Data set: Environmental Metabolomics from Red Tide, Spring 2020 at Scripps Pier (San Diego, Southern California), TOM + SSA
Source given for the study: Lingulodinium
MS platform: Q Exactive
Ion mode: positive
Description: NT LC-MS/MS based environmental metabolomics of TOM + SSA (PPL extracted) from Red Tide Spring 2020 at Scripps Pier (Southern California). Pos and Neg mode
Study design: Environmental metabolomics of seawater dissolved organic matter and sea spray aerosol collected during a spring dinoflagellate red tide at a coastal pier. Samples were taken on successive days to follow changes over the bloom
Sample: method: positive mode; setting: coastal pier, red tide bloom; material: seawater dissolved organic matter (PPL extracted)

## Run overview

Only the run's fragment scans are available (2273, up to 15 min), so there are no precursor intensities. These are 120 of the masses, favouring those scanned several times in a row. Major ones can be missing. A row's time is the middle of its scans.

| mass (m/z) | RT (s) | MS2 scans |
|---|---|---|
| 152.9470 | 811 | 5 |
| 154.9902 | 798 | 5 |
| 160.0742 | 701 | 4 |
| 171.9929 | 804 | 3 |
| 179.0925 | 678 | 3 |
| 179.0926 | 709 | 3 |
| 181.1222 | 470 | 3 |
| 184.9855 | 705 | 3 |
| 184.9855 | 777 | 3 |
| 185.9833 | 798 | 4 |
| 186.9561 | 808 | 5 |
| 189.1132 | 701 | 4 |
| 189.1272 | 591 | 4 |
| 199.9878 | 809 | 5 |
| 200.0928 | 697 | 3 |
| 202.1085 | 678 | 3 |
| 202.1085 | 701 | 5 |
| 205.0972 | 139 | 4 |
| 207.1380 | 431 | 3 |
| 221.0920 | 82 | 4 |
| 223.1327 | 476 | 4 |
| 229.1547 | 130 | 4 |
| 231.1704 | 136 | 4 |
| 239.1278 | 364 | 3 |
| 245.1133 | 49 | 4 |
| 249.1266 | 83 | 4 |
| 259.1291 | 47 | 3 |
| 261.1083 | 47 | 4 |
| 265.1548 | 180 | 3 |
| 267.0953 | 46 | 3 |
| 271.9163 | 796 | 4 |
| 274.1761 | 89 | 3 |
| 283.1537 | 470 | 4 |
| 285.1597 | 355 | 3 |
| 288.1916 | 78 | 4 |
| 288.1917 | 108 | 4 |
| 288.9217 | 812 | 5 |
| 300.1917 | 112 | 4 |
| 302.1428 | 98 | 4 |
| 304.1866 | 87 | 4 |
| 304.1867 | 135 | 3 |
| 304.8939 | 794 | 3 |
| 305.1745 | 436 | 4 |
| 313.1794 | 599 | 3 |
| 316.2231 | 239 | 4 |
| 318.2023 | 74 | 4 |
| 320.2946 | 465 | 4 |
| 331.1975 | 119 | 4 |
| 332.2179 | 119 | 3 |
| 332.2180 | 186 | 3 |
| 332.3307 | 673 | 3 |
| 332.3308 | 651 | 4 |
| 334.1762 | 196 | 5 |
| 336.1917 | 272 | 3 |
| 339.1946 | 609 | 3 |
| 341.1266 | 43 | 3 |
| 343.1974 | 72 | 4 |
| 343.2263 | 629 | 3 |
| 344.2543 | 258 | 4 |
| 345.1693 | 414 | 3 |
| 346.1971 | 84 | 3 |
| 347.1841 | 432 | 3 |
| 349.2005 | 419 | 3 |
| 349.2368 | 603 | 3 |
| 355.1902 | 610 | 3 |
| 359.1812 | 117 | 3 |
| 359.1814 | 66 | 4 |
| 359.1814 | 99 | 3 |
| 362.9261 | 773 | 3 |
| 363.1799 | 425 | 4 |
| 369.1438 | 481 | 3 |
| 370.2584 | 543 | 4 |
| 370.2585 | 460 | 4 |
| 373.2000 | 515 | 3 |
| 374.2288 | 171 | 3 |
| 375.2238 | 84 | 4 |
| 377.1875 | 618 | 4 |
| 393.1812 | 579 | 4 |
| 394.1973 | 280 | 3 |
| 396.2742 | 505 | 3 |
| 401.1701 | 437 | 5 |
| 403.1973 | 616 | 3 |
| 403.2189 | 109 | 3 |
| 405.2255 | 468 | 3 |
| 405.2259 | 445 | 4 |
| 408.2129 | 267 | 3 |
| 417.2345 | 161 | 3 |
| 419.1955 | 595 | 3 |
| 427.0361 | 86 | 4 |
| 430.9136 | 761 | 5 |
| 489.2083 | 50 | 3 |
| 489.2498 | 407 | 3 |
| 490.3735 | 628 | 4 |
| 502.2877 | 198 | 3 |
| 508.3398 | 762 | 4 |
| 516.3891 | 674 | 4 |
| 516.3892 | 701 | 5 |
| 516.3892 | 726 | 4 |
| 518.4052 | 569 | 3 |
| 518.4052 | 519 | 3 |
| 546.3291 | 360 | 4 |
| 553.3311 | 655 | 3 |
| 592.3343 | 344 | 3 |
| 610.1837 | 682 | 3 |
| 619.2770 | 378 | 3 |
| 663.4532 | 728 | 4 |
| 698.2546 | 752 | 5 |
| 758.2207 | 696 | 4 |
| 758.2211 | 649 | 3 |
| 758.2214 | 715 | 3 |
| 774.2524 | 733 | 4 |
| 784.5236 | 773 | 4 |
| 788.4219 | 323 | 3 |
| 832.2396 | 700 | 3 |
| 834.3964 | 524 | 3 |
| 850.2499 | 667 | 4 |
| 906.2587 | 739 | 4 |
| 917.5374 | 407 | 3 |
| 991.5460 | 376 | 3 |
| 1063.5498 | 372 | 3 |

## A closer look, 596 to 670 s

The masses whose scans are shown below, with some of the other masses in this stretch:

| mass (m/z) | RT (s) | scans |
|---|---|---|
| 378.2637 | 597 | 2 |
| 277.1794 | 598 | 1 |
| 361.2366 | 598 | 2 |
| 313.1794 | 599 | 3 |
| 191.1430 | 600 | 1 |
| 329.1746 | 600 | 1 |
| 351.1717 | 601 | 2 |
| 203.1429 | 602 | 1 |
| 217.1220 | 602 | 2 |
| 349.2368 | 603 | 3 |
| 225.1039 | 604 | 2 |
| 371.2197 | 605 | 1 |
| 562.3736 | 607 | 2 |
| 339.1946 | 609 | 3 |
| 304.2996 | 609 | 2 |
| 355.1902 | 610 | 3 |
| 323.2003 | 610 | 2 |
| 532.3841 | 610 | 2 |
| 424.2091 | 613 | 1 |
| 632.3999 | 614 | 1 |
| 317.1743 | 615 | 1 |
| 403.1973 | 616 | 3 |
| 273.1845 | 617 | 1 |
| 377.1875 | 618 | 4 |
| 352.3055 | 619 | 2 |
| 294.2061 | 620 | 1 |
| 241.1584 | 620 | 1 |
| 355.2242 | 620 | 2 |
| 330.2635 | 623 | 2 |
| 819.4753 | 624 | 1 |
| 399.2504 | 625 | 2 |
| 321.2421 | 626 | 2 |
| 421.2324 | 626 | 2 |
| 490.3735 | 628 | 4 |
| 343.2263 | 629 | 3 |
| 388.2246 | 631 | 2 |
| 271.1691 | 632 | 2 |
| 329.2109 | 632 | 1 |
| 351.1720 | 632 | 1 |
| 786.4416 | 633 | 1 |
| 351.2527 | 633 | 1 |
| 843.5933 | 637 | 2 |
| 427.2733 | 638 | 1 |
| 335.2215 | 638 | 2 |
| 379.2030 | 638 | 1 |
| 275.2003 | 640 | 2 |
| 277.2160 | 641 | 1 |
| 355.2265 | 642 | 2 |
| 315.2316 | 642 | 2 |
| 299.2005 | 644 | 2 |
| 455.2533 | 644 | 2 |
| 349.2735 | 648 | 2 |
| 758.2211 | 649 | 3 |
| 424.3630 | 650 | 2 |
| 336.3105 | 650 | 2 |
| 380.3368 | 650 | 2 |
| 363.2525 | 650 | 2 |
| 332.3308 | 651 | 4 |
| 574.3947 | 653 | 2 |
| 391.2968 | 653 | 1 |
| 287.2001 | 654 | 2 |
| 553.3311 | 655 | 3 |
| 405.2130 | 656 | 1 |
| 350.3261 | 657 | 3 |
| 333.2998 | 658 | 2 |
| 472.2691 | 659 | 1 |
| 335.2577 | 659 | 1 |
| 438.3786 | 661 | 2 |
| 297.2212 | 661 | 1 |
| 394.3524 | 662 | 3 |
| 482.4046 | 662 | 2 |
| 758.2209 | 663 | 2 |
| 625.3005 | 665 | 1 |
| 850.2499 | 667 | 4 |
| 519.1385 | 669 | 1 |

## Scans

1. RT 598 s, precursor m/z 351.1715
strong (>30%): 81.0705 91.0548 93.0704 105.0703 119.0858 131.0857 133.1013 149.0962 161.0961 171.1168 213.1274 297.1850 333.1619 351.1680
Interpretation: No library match. Formula: undetermined. Precursor loses H2O to 333.1619. By mass alone: 149.0962 C10H13O+, 133.1013 C10H13+, 131.0857 C10H11+, 119.0858 C9H11+, 105.0703 C8H9+.

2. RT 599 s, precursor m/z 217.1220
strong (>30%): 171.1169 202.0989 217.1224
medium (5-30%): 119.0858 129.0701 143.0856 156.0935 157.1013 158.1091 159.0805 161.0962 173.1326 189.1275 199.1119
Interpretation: Ion formula C14H17O2+; adduct and structure open.

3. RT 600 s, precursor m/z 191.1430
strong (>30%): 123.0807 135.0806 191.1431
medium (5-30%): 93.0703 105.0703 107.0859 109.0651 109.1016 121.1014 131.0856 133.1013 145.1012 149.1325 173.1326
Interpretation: Assigned product ions: 135.0806 C9H11O+, 123.0807 C8H11O+. Ion formula C13H19O+; adduct and structure open.
Chance of each structure:
  4-(2,6,6-trimethylcyclohex-2-en-1-ylidene)but-3-en-2-one, CC(=O)C=C=C1C(C)=CCCC1(C)C as [M+H]+, p=0.13
  hydroxy-beta-ionone, CC(=O)C=CC1=C(C)CC(O)CC1(C)C as [M+H-H2O]+, p=0.06
  something else, p=0.81

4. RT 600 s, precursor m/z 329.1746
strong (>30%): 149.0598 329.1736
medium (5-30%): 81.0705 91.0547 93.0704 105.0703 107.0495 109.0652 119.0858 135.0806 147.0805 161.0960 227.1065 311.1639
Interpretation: Ion C20H25O4+, likely [M+H]+ of C20H24O4; structure open.
Chance of each structure for C20H24O4 [M+H]+:
  Crocetin, CC(C=CC=C(C)C(=O)O)=CC=CC=C(C)C=CC=C(C)C(=O)O, p=0.19
  something else, p=0.81

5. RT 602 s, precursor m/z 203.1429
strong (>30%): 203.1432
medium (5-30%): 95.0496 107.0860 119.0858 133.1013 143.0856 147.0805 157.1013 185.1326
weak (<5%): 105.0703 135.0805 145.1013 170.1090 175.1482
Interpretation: Ion formula C14H19O+; adduct and structure open.

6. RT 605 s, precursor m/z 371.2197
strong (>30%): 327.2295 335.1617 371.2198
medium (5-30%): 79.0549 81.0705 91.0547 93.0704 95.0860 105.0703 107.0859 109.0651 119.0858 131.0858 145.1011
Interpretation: Ion formula C21H32NaO4+; adduct and structure open. Another ion of the same compound would help confirm this.

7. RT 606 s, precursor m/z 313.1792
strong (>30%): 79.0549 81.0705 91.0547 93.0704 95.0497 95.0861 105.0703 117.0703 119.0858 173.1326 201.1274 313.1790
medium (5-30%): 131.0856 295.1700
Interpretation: Peaks explained: 201.1274 C14H17O+, 105.0703 C8H9+, 95.0861 C7H11+, 91.0547 C7H7+. Tentative composition C20H25O3+.

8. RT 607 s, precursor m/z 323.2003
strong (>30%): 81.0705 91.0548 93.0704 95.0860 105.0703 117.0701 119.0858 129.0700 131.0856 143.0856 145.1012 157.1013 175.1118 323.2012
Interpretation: Fragment formulas: 157.1013 C12H13+, 145.1012 C11H13+, 129.0700 C10H9+, 117.0701 C9H9+, 105.0703 C8H9+, 91.0548 C7H7+. Ion formula C22H27O2+; adduct and structure open.

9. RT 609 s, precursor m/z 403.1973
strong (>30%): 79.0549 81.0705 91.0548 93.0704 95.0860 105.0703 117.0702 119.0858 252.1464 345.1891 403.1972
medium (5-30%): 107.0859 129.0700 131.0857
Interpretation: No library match. Formula candidates: C20H27N4O5+ 0.34. By mass alone: 105.0703 C8H9+, 93.0704 C7H9+, 91.0548 C7H7+, 81.0705 C6H9+, 79.0549 C6H7+.

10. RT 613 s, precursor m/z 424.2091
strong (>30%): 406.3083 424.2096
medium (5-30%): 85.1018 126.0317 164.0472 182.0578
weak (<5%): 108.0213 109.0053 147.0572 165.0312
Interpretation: Ion formula C23H31NNaO5+; adduct and structure open. Another ion of the same compound would help confirm this.

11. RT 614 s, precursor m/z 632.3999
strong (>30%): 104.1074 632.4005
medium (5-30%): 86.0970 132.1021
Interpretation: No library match. Formula candidates: C32H58NO11+ 0.78. By mass alone: 132.1021 C6H14NO2+, 104.1074 C5H14NO+, 86.0970 C5H12N+.

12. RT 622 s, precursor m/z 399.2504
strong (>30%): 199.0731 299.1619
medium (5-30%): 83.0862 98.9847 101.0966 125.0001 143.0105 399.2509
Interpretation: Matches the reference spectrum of Tri(butoxyethyl)phosphate. Formula C18H39O7P, ion [M+H]+, structure CCCCOCCOP(=O)(OCCOCCCC)OCCOCCCC. Belongs to Organic phosphoric acids and derivatives.

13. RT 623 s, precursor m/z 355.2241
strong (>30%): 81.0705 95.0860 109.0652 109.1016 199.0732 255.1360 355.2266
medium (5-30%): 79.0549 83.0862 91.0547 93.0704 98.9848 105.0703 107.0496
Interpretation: Ion C16H36O6P+, likely [M+H]+ of C16H35O6P; structure open.
Chance of each structure for C16H35O6P [M+H]+:
  CCCCOCCOP(=O)(OCCCC)OCCOCCCC (in silico), p=0.21
  something else, p=0.79

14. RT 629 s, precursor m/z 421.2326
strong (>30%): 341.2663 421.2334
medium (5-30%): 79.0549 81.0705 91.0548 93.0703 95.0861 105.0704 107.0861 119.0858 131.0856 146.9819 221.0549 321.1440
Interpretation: Elutes with scan 12, and the two masses fit one molecule, C18H39O7P, as [M+H]+ there and [M+Na]+ here. [M+Na]+ of C18H39O7P; probably Tri(butoxyethyl)phosphate, CCCCOCCOP(=O)(OCCOCCCC)OCCOCCCC or a near isomer.
Chance of each structure for C18H39O7P [M+Na]+:
  Tri(butoxyethyl)phosphate, CCCCOCCOP(=O)(OCCOCCCC)OCCOCCCC, p=0.31
  tris(6-hydroxyhexyl) phosphate, O=P(OCCCCCCO)(OCCCCCCO)OCCCCCCO, p=0.14
  tris[2-(2-methylpropoxy)ethyl] phosphate, CC(C)COCCOP(=O)(OCCOCC(C)C)OCCOCC(C)C, p=0.05
  something else, p=0.50

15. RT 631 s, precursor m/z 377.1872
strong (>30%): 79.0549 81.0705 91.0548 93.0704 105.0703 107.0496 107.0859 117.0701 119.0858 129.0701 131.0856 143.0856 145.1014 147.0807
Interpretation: Tentative composition C23H30KO2+. Another ion of the same compound would help confirm this.

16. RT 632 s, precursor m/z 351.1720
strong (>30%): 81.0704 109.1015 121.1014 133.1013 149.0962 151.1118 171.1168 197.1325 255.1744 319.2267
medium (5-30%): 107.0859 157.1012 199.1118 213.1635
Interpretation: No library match. Formula: undetermined. By mass alone: 171.1168 C13H15+, 151.1118 C10H15O+, 149.0962 C10H13O+, 133.1013 C10H13+, 109.1015 C8H13+.

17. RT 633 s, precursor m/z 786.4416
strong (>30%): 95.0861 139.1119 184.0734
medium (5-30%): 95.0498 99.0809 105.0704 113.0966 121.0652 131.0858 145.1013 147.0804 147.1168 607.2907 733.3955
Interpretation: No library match. Formula: undetermined. By mass alone: 145.1013 C11H13+, 139.1119 C9H15O+, 131.0858 C10H11+, 99.0809 C6H11O+, 95.0861 C7H11+.

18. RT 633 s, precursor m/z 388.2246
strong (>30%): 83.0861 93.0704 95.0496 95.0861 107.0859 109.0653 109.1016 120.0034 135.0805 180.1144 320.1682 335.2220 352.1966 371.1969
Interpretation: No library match. Formula: undetermined. By mass alone: 109.1016 C8H13+, 109.0653 C7H9O+, 95.0861 C7H11+, 95.0496 C6H7O+, 83.0861 C6H11+.

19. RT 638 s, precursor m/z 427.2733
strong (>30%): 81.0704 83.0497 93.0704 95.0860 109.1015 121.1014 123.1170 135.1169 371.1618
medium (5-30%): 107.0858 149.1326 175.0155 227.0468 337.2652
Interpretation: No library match. Formula: undetermined. By mass alone: 135.1169 C10H15+, 121.1014 C9H13+, 109.1015 C8H13+, 95.0860 C7H11+, 81.0704 C6H9+.

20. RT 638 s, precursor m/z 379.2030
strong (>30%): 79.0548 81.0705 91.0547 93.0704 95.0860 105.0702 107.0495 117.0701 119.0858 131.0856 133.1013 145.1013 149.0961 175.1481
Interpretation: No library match. Formula candidates: C21H32O4P+ 0.77; C22H32ClO3+ 0.16. If right, neutral C21H31O4P, [M+H]+. By mass alone: 133.1013 C10H13+, 131.0856 C10H11+, 119.0858 C9H11+, 107.0495 C7H7O+, 91.0547 C7H7+.

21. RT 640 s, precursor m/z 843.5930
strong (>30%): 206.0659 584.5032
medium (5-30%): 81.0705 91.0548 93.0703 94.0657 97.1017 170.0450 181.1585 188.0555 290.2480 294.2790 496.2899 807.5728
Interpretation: Tentative composition C48H84NaO10+. Another ion of the same compound would help confirm this. Some main peaks are unassigned, so the spectrum may be mixed.

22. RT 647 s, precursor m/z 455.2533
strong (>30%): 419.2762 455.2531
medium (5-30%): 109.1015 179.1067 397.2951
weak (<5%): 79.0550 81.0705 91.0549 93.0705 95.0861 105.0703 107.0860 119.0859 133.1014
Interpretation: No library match. Formula: undetermined. By mass alone: 119.0859 C9H11+, 109.1015 C8H13+, 107.0860 C8H11+, 93.0705 C7H9+, 81.0705 C6H9+.

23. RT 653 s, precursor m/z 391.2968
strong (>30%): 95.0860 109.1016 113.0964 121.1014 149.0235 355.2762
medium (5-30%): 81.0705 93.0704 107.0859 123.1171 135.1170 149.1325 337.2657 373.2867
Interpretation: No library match. Formula candidates: C21H44O4P+ 0.80; C22H44ClO3+ 0.11. If right, neutral C21H43O4P, [M+H]+. Precursor loses H2O to 373.2867, 2 H2O to 355.2762, 3 H2O to 337.2657. By mass alone: 121.1014 C9H13+, 113.0964 C7H13O+, 109.1016 C8H13+, 95.0860 C7H11+, 81.0705 C6H9+.

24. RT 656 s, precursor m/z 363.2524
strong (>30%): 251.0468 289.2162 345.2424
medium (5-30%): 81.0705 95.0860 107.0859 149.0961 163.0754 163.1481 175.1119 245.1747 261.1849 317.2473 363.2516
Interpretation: Ion C22H35O4+, likely [M+H]+ of C22H34O4; structure open.

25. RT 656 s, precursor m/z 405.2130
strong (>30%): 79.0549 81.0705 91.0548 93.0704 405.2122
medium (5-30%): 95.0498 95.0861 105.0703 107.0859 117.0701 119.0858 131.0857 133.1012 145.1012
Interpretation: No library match. Formula candidates: C20H29N4O5+ 0.39; C19H33O9+ 0.23; C26H27F2N2+ 0.23. By mass alone: 105.0703 C8H9+, 93.0704 C7H9+, 91.0548 C7H7+, 81.0705 C6H9+, 79.0549 C6H7+.

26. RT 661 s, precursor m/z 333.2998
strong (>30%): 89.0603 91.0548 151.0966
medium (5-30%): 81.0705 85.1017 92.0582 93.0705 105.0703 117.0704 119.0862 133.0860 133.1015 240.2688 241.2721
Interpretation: Tentatively 2-[2-(2-tridecoxyethoxy)ethoxy]ethanol, CCCCCCCCCCCCCOCCOCCOCCO or a related isomer (C19H40O4, [M+H]+). Class: Organooxygen compounds.

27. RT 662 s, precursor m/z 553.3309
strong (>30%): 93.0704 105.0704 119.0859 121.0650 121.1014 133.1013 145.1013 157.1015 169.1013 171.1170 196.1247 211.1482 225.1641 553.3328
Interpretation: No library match. Formula candidates: C37H45O4+ 0.77. If right, neutral C37H44O4, [M+H]+. Under C37H45O4+: fragment formulas: 211.1482 C16H19+, 121.1014 C9H13+, 121.0650 C8H9O+.

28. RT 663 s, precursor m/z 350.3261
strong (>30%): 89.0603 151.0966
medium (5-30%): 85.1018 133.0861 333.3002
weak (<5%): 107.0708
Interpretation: Elutes with scan 26, and the two masses fit one molecule, C19H40O4, as [M+H]+ there and [M+NH4]+ here. That would make the ion C19H44NO4+.
Chance of each structure for C19H40O4 [M+NH4]+:
  2-[2-(2-tridecoxyethoxy)ethoxy]ethanol, CCCCCCCCCCCCCOCCOCCOCCO, p=0.50
  2-[2-(2-tridecan-2-yloxyethoxy)ethoxy]ethanol, CCCCCCCCCCCC(C)OCCOCCOCCO, p=0.09
  something else, p=0.41

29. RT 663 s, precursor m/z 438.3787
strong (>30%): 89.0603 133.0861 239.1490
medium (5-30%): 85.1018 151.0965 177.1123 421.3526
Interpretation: Ion C23H52NO6+, likely [M+NH4]+ of C23H48O6; structure open. Class: Organooxygen compounds.

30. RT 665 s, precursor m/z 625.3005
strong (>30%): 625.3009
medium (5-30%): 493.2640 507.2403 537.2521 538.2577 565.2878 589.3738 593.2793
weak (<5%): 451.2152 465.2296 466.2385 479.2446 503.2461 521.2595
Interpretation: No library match. Formula: undetermined. Precursor loses C6H10O4 to 479.2446.

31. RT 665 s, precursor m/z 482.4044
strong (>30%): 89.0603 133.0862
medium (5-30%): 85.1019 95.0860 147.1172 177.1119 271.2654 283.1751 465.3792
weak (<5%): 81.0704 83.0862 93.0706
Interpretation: Fragment formulas: 465.3792 C25H53O7+, 283.1751 C12H27O7+, 85.1019 C6H13+. Ion C25H56NO7+, likely [M+NH4]+ of C25H52O7; structure open. Class: Organooxygen compounds.
Chance of each structure for C25H52O7 [M+NH4]+:
  CCCCCCCCCCCCCOCCOCCOCCOCCOCCOCCO, p=0.28
  CCCCCCCCCCCC(C)OCCOCCOCCOCCOCCOCCO (in silico), p=0.06
  something else, p=0.66

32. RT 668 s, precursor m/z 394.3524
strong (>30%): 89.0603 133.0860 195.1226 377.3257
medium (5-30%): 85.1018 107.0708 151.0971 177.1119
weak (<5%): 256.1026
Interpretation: Ion C21H48NO5+, likely [M+NH4]+ of C21H44O5; structure open. Class: Organooxygen compounds.
Chance of each structure for C21H44O5 [M+NH4]+:
  2-[2-[2-(2-tridecoxyethoxy)ethoxy]ethoxy]ethanol, CCCCCCCCCCCCCOCCOCCOCCOCCO, p=0.13
  2-[2-[2-(2-tridecan-7-yloxyethoxy)ethoxy]ethoxy]ethanol, CCCCCCC(CCCCCC)OCCOCCOCCOCCO, p=0.06
  CCCCCCCCCCCC(C)OCCOCCOCCOCCO (in silico), p=0.04
  something else, p=0.77

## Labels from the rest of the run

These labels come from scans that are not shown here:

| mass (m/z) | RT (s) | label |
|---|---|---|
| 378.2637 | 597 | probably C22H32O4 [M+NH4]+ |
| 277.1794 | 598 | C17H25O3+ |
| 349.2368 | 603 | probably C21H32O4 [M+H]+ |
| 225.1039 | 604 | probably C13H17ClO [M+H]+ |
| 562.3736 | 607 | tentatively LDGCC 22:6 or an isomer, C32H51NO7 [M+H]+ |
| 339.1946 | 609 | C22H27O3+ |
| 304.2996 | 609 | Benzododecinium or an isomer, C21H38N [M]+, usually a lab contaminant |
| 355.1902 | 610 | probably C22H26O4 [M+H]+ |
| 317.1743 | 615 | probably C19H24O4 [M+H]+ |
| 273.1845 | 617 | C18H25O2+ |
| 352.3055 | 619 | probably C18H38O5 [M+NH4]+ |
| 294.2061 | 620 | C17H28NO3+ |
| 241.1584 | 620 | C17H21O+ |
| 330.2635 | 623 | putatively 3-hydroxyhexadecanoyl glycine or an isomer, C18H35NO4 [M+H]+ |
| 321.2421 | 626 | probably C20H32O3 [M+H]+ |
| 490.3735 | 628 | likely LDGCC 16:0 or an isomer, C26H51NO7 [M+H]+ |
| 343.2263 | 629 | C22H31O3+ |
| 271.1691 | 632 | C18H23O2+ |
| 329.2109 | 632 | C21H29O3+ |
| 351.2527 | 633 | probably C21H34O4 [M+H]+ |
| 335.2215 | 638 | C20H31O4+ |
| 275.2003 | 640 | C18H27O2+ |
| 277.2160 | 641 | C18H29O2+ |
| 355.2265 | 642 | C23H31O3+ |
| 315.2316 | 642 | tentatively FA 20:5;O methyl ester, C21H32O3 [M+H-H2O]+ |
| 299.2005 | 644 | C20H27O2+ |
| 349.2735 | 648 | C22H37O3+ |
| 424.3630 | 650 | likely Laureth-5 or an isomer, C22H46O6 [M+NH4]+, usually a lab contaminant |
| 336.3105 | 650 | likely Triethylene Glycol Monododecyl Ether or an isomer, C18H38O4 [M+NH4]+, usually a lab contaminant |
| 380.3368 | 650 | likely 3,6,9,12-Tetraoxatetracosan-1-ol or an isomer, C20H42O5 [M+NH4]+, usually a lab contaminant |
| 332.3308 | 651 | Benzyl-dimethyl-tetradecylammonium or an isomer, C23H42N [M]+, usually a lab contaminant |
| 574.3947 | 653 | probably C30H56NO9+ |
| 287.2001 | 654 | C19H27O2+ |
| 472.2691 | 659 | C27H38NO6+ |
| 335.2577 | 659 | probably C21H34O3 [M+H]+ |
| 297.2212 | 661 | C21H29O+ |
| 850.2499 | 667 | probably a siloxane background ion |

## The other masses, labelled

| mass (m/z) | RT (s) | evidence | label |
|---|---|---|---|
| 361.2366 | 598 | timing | probably [M+H]+ of the molecule that gives 378.2637 (C22H32O4) |
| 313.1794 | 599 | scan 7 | tentatively C20H25O3+ |
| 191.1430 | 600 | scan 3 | C13H19O+ |
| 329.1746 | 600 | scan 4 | probably C20H24O4 [M+H]+ |
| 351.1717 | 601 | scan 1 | unknown |
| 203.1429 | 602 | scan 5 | C14H19O+ |
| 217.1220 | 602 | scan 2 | C14H17O2+ |
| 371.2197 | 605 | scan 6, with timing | probably [M+Na]+ of the molecule that gives 349.2368 (C21H32O4) |
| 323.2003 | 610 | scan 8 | C22H27O2+ |
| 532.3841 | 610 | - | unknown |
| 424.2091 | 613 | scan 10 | probably C23H31NNaO5+ |
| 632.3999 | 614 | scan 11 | unknown |
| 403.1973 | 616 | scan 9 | unknown |
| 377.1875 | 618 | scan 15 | tentatively C23H30KO2+ |
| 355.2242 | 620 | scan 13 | probably C16H35O6P [M+H]+ |
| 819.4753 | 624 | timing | probably [2M+Na]+ of the molecule that gives 399.2504 (putatively Tri(butoxyethyl)phosphate), usually a lab contaminant |
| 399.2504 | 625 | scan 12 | putatively Tri(butoxyethyl)phosphate, C18H39O7P [M+H]+, usually a lab contaminant |
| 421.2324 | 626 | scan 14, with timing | probably [M+Na]+ of the molecule that gives 399.2504 (putatively Tri(butoxyethyl)phosphate), usually a lab contaminant |
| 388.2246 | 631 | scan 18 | unknown |
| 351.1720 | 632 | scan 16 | unknown |
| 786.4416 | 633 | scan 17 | unknown |
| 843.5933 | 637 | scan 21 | tentatively C48H84NaO10+ (the spectrum may be mixed) |
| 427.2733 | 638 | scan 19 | unknown |
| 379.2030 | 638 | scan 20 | unknown |
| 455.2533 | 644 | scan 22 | unknown |
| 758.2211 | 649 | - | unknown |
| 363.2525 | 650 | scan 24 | probably C22H34O4 [M+H]+ |
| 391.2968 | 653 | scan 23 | unknown |
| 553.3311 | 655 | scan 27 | unknown |
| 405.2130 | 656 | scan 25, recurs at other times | unknown (perhaps background, or a peak's tail) |
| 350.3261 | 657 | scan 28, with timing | probably [M+NH4]+ of the molecule that gives 333.2998 (tentatively 2-[2-(2-tridecoxyethoxy)ethoxy]ethanol or an isomer), usually a lab contaminant |
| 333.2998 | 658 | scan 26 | tentatively 2-[2-(2-tridecoxyethoxy)ethoxy]ethanol or an isomer, C19H40O4 [M+H]+, usually a lab contaminant |
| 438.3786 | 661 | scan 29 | probably C23H48O6 [M+NH4]+ |
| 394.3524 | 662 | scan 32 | probably C21H44O5 [M+NH4]+ |
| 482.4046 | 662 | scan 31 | probably C25H52O7 [M+NH4]+ |
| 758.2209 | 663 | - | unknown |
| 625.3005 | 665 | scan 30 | unknown |
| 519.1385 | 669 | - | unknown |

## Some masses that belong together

- At 597 s, 2 masses probably come from one molecule, C22H32O4: 378.2637 [M+NH4]+ and 361.2366 [M+H]+.
- At 603 s, 2 masses probably come from one molecule, C21H32O4: 349.2368 [M+H]+ and 371.2197 [M+Na]+.
- At 625 s, 3 masses probably come from one molecule, putatively Tri(butoxyethyl)phosphate (C18H39O7P), usually a lab contaminant: 399.2504 [M+H]+, 421.2324 [M+Na]+ and 819.4753 [2M+Na]+.
- At 658 s, 2 masses probably come from one molecule, tentatively 2-[2-(2-tridecoxyethoxy)ethoxy]ethanol or an isomer (C19H40O4), usually a lab contaminant: 333.2998 [M+H]+ and 350.3261 [M+NH4]+.